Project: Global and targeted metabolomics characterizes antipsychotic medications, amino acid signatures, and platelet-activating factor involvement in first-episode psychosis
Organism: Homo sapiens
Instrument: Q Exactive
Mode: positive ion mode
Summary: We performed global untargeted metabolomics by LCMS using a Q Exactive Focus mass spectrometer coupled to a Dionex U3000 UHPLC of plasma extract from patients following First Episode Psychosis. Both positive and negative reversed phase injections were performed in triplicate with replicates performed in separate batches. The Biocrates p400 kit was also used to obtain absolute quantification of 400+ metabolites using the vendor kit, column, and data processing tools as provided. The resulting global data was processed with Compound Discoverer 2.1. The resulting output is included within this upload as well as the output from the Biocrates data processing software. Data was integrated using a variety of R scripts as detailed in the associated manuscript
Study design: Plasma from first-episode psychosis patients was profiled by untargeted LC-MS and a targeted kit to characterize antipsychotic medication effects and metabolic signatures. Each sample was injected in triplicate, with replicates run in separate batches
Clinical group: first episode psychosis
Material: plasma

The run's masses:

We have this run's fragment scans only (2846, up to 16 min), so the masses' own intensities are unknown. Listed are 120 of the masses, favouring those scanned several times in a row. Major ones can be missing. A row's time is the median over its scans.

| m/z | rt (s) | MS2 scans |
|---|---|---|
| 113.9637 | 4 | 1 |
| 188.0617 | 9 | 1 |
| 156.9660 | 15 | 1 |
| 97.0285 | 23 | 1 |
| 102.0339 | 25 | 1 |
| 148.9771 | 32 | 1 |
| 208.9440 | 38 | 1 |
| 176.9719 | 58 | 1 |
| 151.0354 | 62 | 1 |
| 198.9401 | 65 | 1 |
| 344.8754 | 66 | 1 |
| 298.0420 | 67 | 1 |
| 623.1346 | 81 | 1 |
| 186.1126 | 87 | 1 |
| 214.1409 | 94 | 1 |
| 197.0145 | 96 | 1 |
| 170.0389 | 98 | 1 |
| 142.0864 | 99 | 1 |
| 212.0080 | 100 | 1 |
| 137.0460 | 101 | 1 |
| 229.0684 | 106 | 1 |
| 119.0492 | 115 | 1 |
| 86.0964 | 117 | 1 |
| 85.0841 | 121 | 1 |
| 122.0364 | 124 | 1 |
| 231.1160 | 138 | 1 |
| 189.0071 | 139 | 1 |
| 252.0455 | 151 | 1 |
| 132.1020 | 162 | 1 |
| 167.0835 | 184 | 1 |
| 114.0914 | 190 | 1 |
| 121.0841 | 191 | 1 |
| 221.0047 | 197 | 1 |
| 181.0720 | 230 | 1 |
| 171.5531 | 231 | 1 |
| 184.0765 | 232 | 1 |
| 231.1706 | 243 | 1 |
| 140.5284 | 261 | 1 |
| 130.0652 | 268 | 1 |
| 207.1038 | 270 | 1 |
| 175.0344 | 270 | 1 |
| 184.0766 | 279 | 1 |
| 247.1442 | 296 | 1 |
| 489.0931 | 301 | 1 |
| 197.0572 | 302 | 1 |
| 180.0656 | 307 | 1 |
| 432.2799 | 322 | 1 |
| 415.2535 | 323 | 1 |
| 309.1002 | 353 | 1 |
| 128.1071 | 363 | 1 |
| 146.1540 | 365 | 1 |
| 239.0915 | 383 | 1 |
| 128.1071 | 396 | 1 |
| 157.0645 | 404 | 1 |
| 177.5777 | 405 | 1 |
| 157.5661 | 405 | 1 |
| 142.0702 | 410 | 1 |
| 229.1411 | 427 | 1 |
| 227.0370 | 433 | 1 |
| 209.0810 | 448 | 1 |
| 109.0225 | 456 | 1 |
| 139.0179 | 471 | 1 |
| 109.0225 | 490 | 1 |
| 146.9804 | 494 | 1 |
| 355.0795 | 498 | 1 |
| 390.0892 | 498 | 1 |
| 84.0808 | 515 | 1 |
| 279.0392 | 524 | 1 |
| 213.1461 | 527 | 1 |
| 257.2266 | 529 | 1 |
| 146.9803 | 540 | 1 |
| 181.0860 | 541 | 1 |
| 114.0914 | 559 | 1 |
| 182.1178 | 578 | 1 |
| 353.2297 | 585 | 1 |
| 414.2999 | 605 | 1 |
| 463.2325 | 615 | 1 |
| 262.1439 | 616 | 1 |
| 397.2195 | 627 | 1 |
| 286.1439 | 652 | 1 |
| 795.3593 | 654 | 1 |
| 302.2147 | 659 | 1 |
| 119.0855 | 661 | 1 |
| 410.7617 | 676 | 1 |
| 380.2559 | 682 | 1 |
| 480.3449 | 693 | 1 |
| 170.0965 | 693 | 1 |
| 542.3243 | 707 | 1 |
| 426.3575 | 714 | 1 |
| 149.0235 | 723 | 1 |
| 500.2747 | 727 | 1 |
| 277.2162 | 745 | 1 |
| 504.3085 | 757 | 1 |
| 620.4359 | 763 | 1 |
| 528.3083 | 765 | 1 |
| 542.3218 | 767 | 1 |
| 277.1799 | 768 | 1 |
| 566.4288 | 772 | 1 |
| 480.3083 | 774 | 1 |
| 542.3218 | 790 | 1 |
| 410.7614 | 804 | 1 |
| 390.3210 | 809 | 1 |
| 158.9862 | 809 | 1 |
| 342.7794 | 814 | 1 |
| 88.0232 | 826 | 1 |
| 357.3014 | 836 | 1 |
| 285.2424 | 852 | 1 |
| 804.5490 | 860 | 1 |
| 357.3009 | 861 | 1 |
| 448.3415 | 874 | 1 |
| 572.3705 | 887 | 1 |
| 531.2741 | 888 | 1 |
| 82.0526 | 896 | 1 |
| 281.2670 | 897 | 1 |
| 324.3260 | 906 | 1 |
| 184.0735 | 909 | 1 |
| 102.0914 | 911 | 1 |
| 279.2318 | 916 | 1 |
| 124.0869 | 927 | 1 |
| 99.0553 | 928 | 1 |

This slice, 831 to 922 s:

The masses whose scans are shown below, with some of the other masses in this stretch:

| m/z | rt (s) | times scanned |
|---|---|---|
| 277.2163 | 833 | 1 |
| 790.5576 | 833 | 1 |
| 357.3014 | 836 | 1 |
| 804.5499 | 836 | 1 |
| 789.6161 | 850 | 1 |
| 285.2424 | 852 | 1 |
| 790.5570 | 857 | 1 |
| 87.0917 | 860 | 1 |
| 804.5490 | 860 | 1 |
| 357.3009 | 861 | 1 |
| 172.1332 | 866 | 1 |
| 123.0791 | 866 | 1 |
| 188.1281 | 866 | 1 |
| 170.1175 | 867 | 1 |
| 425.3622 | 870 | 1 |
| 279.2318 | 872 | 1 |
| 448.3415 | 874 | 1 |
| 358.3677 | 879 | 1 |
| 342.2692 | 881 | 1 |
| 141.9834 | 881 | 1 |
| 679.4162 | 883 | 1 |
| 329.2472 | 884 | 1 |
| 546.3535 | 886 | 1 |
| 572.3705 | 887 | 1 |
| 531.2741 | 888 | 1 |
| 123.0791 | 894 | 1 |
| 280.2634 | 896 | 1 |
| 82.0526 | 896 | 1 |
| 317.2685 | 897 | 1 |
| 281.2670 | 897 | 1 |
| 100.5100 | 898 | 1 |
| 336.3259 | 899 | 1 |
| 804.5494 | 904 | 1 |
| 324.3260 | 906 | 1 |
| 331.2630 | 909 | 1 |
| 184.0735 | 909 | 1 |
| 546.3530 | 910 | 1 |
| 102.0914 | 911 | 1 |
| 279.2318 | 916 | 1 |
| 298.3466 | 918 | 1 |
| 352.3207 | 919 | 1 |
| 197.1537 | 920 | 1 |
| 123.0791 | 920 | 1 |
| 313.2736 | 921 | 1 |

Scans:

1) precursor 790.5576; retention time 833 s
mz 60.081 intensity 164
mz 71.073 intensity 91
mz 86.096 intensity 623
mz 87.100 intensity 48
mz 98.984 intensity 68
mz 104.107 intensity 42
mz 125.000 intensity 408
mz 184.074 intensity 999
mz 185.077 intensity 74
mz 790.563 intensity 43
Tentatively the lipid PC 34:2;O2 (C42H80NO10P, [M+H]+). Confidence 0.64.
Assigned peaks:
- 790.563 = C42H81NO10P+ (precursor)
- 184.074 = C5H15NO4P+
- 125.000 = C2H6O4P+
- 104.107 = C5H14NO+
- 98.984 = H4O4P+
- 86.096 = C5H12N+
- 60.081 = C3H10N+

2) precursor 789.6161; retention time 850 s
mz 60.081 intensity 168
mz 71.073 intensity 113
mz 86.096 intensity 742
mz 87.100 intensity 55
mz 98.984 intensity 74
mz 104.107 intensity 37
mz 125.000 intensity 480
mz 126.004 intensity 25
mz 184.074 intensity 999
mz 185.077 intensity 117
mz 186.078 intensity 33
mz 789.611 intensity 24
Low-mass fragments fit 86.096 C5H12N+, 60.081 C3H10N+. No confident formula. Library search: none.

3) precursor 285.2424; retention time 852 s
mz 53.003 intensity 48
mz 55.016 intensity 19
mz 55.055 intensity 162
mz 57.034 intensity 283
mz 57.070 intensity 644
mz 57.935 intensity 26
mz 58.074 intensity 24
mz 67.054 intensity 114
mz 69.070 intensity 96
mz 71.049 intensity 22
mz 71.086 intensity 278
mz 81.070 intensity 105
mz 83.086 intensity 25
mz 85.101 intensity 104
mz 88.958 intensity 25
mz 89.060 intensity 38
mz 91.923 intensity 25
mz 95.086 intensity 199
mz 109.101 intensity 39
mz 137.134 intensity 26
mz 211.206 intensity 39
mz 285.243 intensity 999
MG 14:0, C17H34O4, [M+H-H2O]+ (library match). Branching and the place of the chain on the backbone are not determined.
Assigned peaks:
- 285.243 = C17H33O3+ (precursor)
- 211.206 = C14H27O+
- 109.101 = C8H13+
- 95.086 = C7H11+
- 85.101 = C6H13+
- 83.086 = C6H11+
- 81.070 = C6H9+
- 71.086 = C5H11+
- 69.070 = C5H9+
- 67.054 = C5H7+
- 57.070 = C4H9+
- 57.034 = C3H5O+
- 55.055 = C4H7+
- 53.003 = C3HO+

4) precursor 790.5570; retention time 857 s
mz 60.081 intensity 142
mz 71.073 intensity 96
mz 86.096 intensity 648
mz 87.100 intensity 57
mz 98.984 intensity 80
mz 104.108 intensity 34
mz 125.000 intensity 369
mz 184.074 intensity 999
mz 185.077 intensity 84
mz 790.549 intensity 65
Tentatively the lipid PC 34:2;O2 (C42H80NO10P, [M+H]+). Confidence 0.64.
Assigned peaks:
- 184.074 = C5H15NO4P+
- 125.000 = C2H6O4P+
- 98.984 = H4O4P+
- 86.096 = C5H12N+
- 60.081 = C3H10N+

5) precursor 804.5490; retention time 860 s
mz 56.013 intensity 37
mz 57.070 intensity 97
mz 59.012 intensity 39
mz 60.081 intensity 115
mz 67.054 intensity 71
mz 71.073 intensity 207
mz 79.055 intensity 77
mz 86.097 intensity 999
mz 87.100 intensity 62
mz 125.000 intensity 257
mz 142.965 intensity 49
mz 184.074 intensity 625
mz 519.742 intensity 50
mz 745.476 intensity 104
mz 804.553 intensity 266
C46H79NO8P+; most likely C46H78NO8P as [M+H]+. No structure assigned. Confidence 0.95. Class: Glycerophospholipids.
Assigned peaks:
- 804.553 = C46H79NO8P+ (precursor)
- 184.074 = C5H15NO4P+
- 125.000 = C2H6O4P+
- 86.097 = C5H12N+
- 79.055 = C6H7+
- 67.054 = C5H7+
- 60.081 = C3H10N+
- 57.070 = C4H9+

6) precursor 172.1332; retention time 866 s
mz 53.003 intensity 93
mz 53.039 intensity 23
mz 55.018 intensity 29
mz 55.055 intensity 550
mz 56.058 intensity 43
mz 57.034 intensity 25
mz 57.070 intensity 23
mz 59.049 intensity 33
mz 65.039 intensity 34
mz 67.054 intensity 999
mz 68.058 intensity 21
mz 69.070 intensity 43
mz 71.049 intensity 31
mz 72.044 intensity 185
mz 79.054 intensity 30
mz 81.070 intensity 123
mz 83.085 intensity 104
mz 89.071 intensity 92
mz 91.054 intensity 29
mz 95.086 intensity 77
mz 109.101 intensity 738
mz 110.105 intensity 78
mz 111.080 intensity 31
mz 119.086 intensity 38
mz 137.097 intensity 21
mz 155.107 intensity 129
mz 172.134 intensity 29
The ion is C9H18NO2+. Confidence 0.99.
Assigned peaks:
- 172.134 = C9H18NO2+ (precursor)
- 155.107 = C9H15O2+
- 109.101 = C8H13+
- 95.086 = C7H11+
- 83.085 = C6H11+
- 81.070 = C6H9+
- 72.044 = C3H6NO+
- 69.070 = C5H9+
- 67.054 = C5H7+
- 55.055 = C4H7+
- 53.003 = C3HO+
Candidates for C9H17NO2 [M+H]+, with the chance of each:
- 9-oxononanamide, NC(=O)CCCCCCCC=O 12%
- gabapentin, NCC1(CC(=O)O)CCCCC1 4%
- other 84%

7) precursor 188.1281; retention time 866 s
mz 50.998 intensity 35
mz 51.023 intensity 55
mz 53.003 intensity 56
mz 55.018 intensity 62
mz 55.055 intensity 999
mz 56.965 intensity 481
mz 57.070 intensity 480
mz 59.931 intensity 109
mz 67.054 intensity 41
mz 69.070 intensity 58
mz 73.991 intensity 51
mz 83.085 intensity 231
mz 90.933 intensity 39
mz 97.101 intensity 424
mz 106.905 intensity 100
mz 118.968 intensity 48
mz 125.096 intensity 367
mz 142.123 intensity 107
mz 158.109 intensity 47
C9H18NO3+; most likely C9H17NO3 as [M+H]+. No structure assigned. Confidence 0.90.
Assigned peaks:
- 142.123 = C8H16NO+
- 125.096 = C8H13O+
- 97.101 = C7H13+
- 83.085 = C6H11+
- 69.070 = C5H9+
- 67.054 = C5H7+
- 57.070 = C4H9+
- 55.055 = C4H7+
- 55.018 = C3H3O+
- 53.003 = C3HO+
- 51.023 = C4H3+

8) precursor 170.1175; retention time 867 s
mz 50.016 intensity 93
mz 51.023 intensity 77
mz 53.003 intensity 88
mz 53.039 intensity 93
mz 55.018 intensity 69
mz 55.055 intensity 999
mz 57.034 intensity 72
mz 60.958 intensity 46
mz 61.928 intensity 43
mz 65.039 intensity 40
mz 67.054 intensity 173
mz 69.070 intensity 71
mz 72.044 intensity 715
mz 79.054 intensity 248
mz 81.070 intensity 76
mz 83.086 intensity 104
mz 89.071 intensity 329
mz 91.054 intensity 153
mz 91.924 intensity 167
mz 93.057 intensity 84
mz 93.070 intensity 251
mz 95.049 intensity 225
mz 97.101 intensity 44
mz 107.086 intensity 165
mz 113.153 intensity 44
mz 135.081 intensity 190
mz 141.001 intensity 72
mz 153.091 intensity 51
C9H16NO2+; most likely C9H15NO2 as [M+H]+. No structure assigned. Confidence 0.76.
Assigned peaks:
- 153.091 = C9H13O2+
- 135.081 = C9H11O+
- 107.086 = C8H11+
- 97.101 = C7H13+
- 95.049 = C6H7O+
- 93.070 = C7H9+
- 91.054 = C7H7+
- 83.086 = C6H11+
- 81.070 = C6H9+
- 79.054 = C6H7+
- 72.044 = C3H6NO+
- 69.070 = C5H9+
- 67.054 = C5H7+
- 65.039 = C5H5+
- 57.034 = C3H5O+
- 55.055 = C4H7+
- 55.018 = C3H3O+
- 53.039 = C4H5+
- 53.003 = C3HO+
- 51.023 = C4H3+

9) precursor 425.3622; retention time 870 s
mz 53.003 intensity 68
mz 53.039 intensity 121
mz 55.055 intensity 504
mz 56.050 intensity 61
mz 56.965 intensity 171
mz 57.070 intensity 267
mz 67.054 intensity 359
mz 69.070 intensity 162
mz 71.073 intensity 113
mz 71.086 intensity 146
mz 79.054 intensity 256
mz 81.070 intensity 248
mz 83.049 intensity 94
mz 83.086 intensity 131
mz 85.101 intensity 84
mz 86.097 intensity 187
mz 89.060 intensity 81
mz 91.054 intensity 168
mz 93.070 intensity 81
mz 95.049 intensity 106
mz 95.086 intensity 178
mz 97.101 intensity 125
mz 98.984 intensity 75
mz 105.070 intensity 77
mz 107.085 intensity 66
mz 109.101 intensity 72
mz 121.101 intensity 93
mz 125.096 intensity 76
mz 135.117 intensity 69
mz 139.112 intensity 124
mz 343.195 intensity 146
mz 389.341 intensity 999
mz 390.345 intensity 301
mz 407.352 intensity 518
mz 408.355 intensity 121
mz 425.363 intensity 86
C26H49O4+ fits the precursor's mass; [M+H]+ of C26H48O4. Structure not assigned.
Assigned peaks:
- 425.363 = C26H49O4+ (precursor)
- 407.352 = C26H47O3+
- 389.341 = C26H45O2+
- 139.112 = C9H15O+
- 135.117 = C10H15+
- 125.096 = C8H13O+
- 121.101 = C9H13+
- 109.101 = C8H13+
- 107.085 = C8H11+
- 105.070 = C8H9+
- 97.101 = C7H13+
- 95.086 = C7H11+
- 95.049 = C6H7O+
- 93.070 = C7H9+
- 91.054 = C7H7+
- 85.101 = C6H13+
- 83.086 = C6H11+
- 83.049 = C5H7O+
- 81.070 = C6H9+
- 79.054 = C6H7+
- 71.086 = C5H11+
- 69.070 = C5H9+
- 67.054 = C5H7+
- 57.070 = C4H9+
- 55.055 = C4H7+
- 53.039 = C4H5+
- 53.003 = C3HO+

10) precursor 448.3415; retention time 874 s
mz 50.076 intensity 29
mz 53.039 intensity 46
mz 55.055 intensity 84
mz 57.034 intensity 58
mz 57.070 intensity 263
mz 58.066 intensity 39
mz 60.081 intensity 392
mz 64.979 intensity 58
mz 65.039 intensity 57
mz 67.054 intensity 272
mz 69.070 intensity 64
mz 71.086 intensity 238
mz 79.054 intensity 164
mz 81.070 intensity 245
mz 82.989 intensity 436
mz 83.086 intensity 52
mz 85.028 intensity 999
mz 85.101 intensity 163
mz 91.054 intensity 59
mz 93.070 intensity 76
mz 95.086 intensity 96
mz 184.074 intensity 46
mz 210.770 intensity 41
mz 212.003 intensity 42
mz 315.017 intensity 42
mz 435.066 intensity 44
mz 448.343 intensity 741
The ion is C27H46NO4+. Confidence 0.97. Class: Fatty Acyls.
Assigned peaks:
- 448.343 = C27H46NO4+ (precursor)
- 95.086 = C7H11+
- 93.070 = C7H9+
- 91.054 = C7H7+
- 85.101 = C6H13+
- 85.028 = C4H5O2+
- 83.086 = C6H11+
- 81.070 = C6H9+
- 79.054 = C6H7+
- 71.086 = C5H11+
- 69.070 = C5H9+
- 67.054 = C5H7+
- 65.039 = C5H5+
- 60.081 = C3H10N+
- 57.070 = C4H9+
- 57.034 = C3H5O+
- 55.055 = C4H7+
- 53.039 = C4H5+

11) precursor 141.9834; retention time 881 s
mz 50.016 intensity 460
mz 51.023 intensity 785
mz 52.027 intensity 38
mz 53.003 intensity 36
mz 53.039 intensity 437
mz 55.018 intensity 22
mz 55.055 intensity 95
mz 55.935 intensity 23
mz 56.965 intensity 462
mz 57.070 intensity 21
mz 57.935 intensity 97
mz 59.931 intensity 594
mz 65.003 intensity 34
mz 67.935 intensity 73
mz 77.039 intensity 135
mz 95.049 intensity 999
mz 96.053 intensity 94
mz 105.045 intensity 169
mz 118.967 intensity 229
No confident formula. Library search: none.

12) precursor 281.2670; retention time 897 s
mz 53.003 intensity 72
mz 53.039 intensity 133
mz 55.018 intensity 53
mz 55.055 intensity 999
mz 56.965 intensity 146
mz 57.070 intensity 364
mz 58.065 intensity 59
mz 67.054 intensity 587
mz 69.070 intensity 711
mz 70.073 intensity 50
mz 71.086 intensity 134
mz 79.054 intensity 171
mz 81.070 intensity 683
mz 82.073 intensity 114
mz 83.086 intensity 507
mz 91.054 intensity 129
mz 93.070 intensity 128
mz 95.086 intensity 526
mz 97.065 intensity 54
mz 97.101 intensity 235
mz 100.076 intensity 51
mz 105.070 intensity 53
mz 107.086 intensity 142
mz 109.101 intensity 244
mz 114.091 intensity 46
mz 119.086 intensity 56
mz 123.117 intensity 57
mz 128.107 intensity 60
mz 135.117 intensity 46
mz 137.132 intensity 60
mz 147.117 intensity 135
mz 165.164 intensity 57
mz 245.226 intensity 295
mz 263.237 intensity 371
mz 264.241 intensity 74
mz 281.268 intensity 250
The ion is C18H34NO+. The selected precursor is its M+1 isotope peak. Confidence 0.96.

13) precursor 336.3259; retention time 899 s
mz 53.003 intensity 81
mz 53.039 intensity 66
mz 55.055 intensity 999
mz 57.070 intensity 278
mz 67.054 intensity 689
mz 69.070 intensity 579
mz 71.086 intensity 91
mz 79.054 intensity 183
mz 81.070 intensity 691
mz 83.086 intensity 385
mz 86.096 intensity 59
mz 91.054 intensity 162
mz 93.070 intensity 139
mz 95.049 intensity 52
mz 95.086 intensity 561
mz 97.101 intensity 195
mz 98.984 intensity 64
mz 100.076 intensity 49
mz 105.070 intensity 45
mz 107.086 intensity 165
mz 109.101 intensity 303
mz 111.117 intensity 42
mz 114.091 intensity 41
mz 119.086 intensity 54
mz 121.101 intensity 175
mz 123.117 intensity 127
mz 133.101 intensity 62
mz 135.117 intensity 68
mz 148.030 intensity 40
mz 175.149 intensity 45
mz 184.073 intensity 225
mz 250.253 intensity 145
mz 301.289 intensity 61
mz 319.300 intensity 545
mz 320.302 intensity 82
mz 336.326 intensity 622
The ion is C22H42NO+. Confidence 0.99.
Assigned peaks:
- 336.326 = C22H42NO+ (precursor)
- 319.300 = C22H39O+
- 301.289 = C22H37+
- 250.253 = C17H32N+
- 175.149 = C13H19+
- 135.117 = C10H15+
- 133.101 = C10H13+
- 123.117 = C9H15+
- 121.101 = C9H13+
- 119.086 = C9H11+
- 114.091 = C6H12NO+
- 111.117 = C8H15+
- 109.101 = C8H13+
- 107.086 = C8H11+
- 105.070 = C8H9+
- 100.076 = C5H10NO+
- 97.101 = C7H13+
- 95.086 = C7H11+
- 95.049 = C6H7O+
- 93.070 = C7H9+
- 91.054 = C7H7+
- 86.096 = C5H12N+
- 83.086 = C6H11+
- 81.070 = C6H9+
- 79.054 = C6H7+
- 71.086 = C5H11+
- 69.070 = C5H9+
- 67.054 = C5H7+
- 57.070 = C4H9+
- 55.055 = C4H7+
- 53.039 = C4H5+
- 53.003 = C3HO+

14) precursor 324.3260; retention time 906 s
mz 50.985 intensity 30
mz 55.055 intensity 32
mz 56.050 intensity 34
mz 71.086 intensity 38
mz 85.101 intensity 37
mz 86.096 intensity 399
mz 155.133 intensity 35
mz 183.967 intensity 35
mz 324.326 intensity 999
The ion is C21H42NO+. Confidence 0.99.
Assigned peaks:
- 324.326 = C21H42NO+ (precursor)
- 86.096 = C5H12N+
- 85.101 = C6H13+
- 71.086 = C5H11+
- 56.050 = C3H6N+
- 55.055 = C4H7+
Candidates for C21H41NO [M+H]+, with the chance of each:
- 1-piperidin-1-ylhexadecan-1-one, CCCCCCCCCCCCCCCC(=O)N1CCCCC1 39%
- other 61%

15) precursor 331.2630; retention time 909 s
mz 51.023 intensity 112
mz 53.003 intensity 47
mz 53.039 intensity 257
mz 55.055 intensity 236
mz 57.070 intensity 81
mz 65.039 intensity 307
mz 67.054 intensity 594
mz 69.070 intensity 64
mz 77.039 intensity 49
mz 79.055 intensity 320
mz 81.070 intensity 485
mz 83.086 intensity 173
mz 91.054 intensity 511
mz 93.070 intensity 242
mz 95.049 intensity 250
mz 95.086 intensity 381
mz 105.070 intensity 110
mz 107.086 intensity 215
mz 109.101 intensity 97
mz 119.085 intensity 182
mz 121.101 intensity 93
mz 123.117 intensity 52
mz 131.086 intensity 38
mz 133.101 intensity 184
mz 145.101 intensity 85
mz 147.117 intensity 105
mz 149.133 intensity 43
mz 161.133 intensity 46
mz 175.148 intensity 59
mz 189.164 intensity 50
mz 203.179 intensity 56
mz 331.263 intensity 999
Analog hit: FA 18:4 | [M+H]+ | delta +54.0470 | +C4H6. 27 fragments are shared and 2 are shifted. Likely C22H34O2, observed as [M+H]+. The scaffold is a hypothesis.
Assigned peaks:
- 331.263 = C22H35O2+ (precursor)
- 203.179 = C15H23+
- 189.164 = C14H21+
- 175.148 = C13H19+
- 161.133 = C12H17+
- 149.133 = C11H17+
- 147.117 = C11H15+
- 145.101 = C11H13+
- 133.101 = C10H13+
- 131.086 = C10H11+
- 123.117 = C9H15+
- 121.101 = C9H13+
- 119.085 = C9H11+
- 109.101 = C8H13+
- 107.086 = C8H11+
- 105.070 = C8H9+
- 95.086 = C7H11+
- 95.049 = C6H7O+
- 93.070 = C7H9+
- 91.054 = C7H7+
- 83.086 = C6H11+
- 81.070 = C6H9+
- 79.055 = C6H7+
- 77.039 = C6H5+
- 69.070 = C5H9+
- 67.054 = C5H7+
- 65.039 = C5H5+
- 57.070 = C4H9+
- 55.055 = C4H7+
- 53.039 = C4H5+
- 51.023 = C4H3+

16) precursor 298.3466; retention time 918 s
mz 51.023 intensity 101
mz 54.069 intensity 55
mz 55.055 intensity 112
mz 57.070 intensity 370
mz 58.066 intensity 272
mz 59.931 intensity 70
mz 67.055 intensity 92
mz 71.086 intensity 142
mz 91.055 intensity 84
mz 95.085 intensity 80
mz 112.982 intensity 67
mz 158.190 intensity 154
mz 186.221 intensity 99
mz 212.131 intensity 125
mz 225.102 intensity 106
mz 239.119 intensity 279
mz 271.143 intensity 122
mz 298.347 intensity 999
The ion is C20H44N+.

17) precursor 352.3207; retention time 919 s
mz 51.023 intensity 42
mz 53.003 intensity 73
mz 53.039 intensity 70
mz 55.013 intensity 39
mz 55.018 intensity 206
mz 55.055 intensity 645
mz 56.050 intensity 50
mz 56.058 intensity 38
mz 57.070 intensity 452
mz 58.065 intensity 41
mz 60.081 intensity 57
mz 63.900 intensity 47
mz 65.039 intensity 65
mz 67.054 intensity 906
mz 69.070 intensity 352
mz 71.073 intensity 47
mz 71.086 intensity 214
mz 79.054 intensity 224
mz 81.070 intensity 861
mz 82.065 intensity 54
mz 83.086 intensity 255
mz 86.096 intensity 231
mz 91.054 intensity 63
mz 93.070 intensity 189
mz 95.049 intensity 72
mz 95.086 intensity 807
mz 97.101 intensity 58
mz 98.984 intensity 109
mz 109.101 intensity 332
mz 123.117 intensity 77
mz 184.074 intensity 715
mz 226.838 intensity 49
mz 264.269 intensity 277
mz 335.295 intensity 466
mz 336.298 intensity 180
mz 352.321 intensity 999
Formula only (level 4): C22H41NO2, [M+H]+.
Assigned peaks:
- 352.321 = C22H42NO2+ (precursor)
- 335.295 = C22H39O2+
- 264.269 = C18H34N+
- 123.117 = C9H15+
- 109.101 = C8H13+
- 97.101 = C7H13+
- 95.086 = C7H11+
- 95.049 = C6H7O+
- 93.070 = C7H9+
- 91.054 = C7H7+
- 86.096 = C5H12N+
- 83.086 = C6H11+
- 82.065 = C5H8N+
- 81.070 = C6H9+
- 79.054 = C6H7+
- 71.086 = C5H11+
- 69.070 = C5H9+
- 67.054 = C5H7+
- 65.039 = C5H5+
- 60.081 = C3H10N+
- 58.065 = C3H8N+
- 57.070 = C4H9+
- 56.050 = C3H6N+
- 55.055 = C4H7+
- 55.018 = C3H3O+
- 53.039 = C4H5+
- 53.003 = C3HO+
- 51.023 = C4H3+

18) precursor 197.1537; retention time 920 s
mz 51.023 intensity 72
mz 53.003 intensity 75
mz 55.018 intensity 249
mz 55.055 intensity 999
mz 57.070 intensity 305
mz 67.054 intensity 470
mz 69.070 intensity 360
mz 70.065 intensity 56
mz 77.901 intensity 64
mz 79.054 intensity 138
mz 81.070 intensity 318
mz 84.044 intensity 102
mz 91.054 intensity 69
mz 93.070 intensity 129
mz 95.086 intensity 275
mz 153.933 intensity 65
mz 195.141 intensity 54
The ion is C12H21O2+. Confidence 1.00.
Assigned peaks:
- 95.086 = C7H11+
- 93.070 = C7H9+
- 91.054 = C7H7+
- 81.070 = C6H9+
- 79.054 = C6H7+
- 69.070 = C5H9+
- 67.054 = C5H7+
- 57.070 = C4H9+
- 55.055 = C4H7+
- 55.018 = C3H3O+
- 53.003 = C3HO+
- 51.023 = C4H3+

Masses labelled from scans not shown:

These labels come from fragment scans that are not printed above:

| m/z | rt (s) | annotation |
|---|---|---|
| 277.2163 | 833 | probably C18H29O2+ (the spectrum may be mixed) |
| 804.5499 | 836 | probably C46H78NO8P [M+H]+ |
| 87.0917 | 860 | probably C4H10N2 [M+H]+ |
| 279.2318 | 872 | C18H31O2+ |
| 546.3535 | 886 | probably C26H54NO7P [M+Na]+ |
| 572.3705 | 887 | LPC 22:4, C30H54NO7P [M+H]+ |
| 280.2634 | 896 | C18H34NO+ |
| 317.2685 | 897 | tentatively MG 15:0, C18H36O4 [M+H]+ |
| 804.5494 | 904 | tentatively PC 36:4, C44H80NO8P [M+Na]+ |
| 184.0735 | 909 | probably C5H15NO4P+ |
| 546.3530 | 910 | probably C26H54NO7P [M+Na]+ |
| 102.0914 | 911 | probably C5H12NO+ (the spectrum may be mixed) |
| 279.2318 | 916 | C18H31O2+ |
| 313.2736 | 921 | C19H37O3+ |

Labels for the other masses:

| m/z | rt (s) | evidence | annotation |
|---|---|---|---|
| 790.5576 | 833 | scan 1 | tentatively PC 34:2;O2, C42H80NO10P [M+H]+ |
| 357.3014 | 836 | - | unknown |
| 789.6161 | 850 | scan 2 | unknown |
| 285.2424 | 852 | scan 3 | putatively MG 14:0, C17H34O4 [M+H-H2O]+ |
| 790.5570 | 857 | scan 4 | tentatively PC 34:2;O2, C42H80NO10P [M+H]+ |
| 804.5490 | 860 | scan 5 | probably C46H78NO8P [M+H]+ |
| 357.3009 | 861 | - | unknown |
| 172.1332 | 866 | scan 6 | C9H18NO2+ |
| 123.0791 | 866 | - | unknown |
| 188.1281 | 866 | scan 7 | probably C9H17NO3 [M+H]+ |
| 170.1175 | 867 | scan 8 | probably C9H15NO2 [M+H]+ |
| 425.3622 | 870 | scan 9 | probably C26H48O4 [M+H]+ |
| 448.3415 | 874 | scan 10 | C27H46NO4+ |
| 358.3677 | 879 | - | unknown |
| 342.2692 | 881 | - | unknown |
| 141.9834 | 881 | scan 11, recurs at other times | unknown (perhaps background, or a peak's tail) |
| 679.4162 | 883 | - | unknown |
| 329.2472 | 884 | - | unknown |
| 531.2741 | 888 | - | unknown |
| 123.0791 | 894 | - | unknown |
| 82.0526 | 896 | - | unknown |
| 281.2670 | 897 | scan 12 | perhaps an isotope peak of C18H34NO+ |
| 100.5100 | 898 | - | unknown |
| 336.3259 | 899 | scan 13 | C22H42NO+ |
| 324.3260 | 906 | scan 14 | C21H42NO+ |
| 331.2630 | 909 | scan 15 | probably C22H34O2 [M+H]+ |
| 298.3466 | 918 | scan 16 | probably C20H44N+ |
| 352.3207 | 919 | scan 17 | probably C22H41NO2 [M+H]+ |
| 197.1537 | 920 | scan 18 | C12H21O2+ |
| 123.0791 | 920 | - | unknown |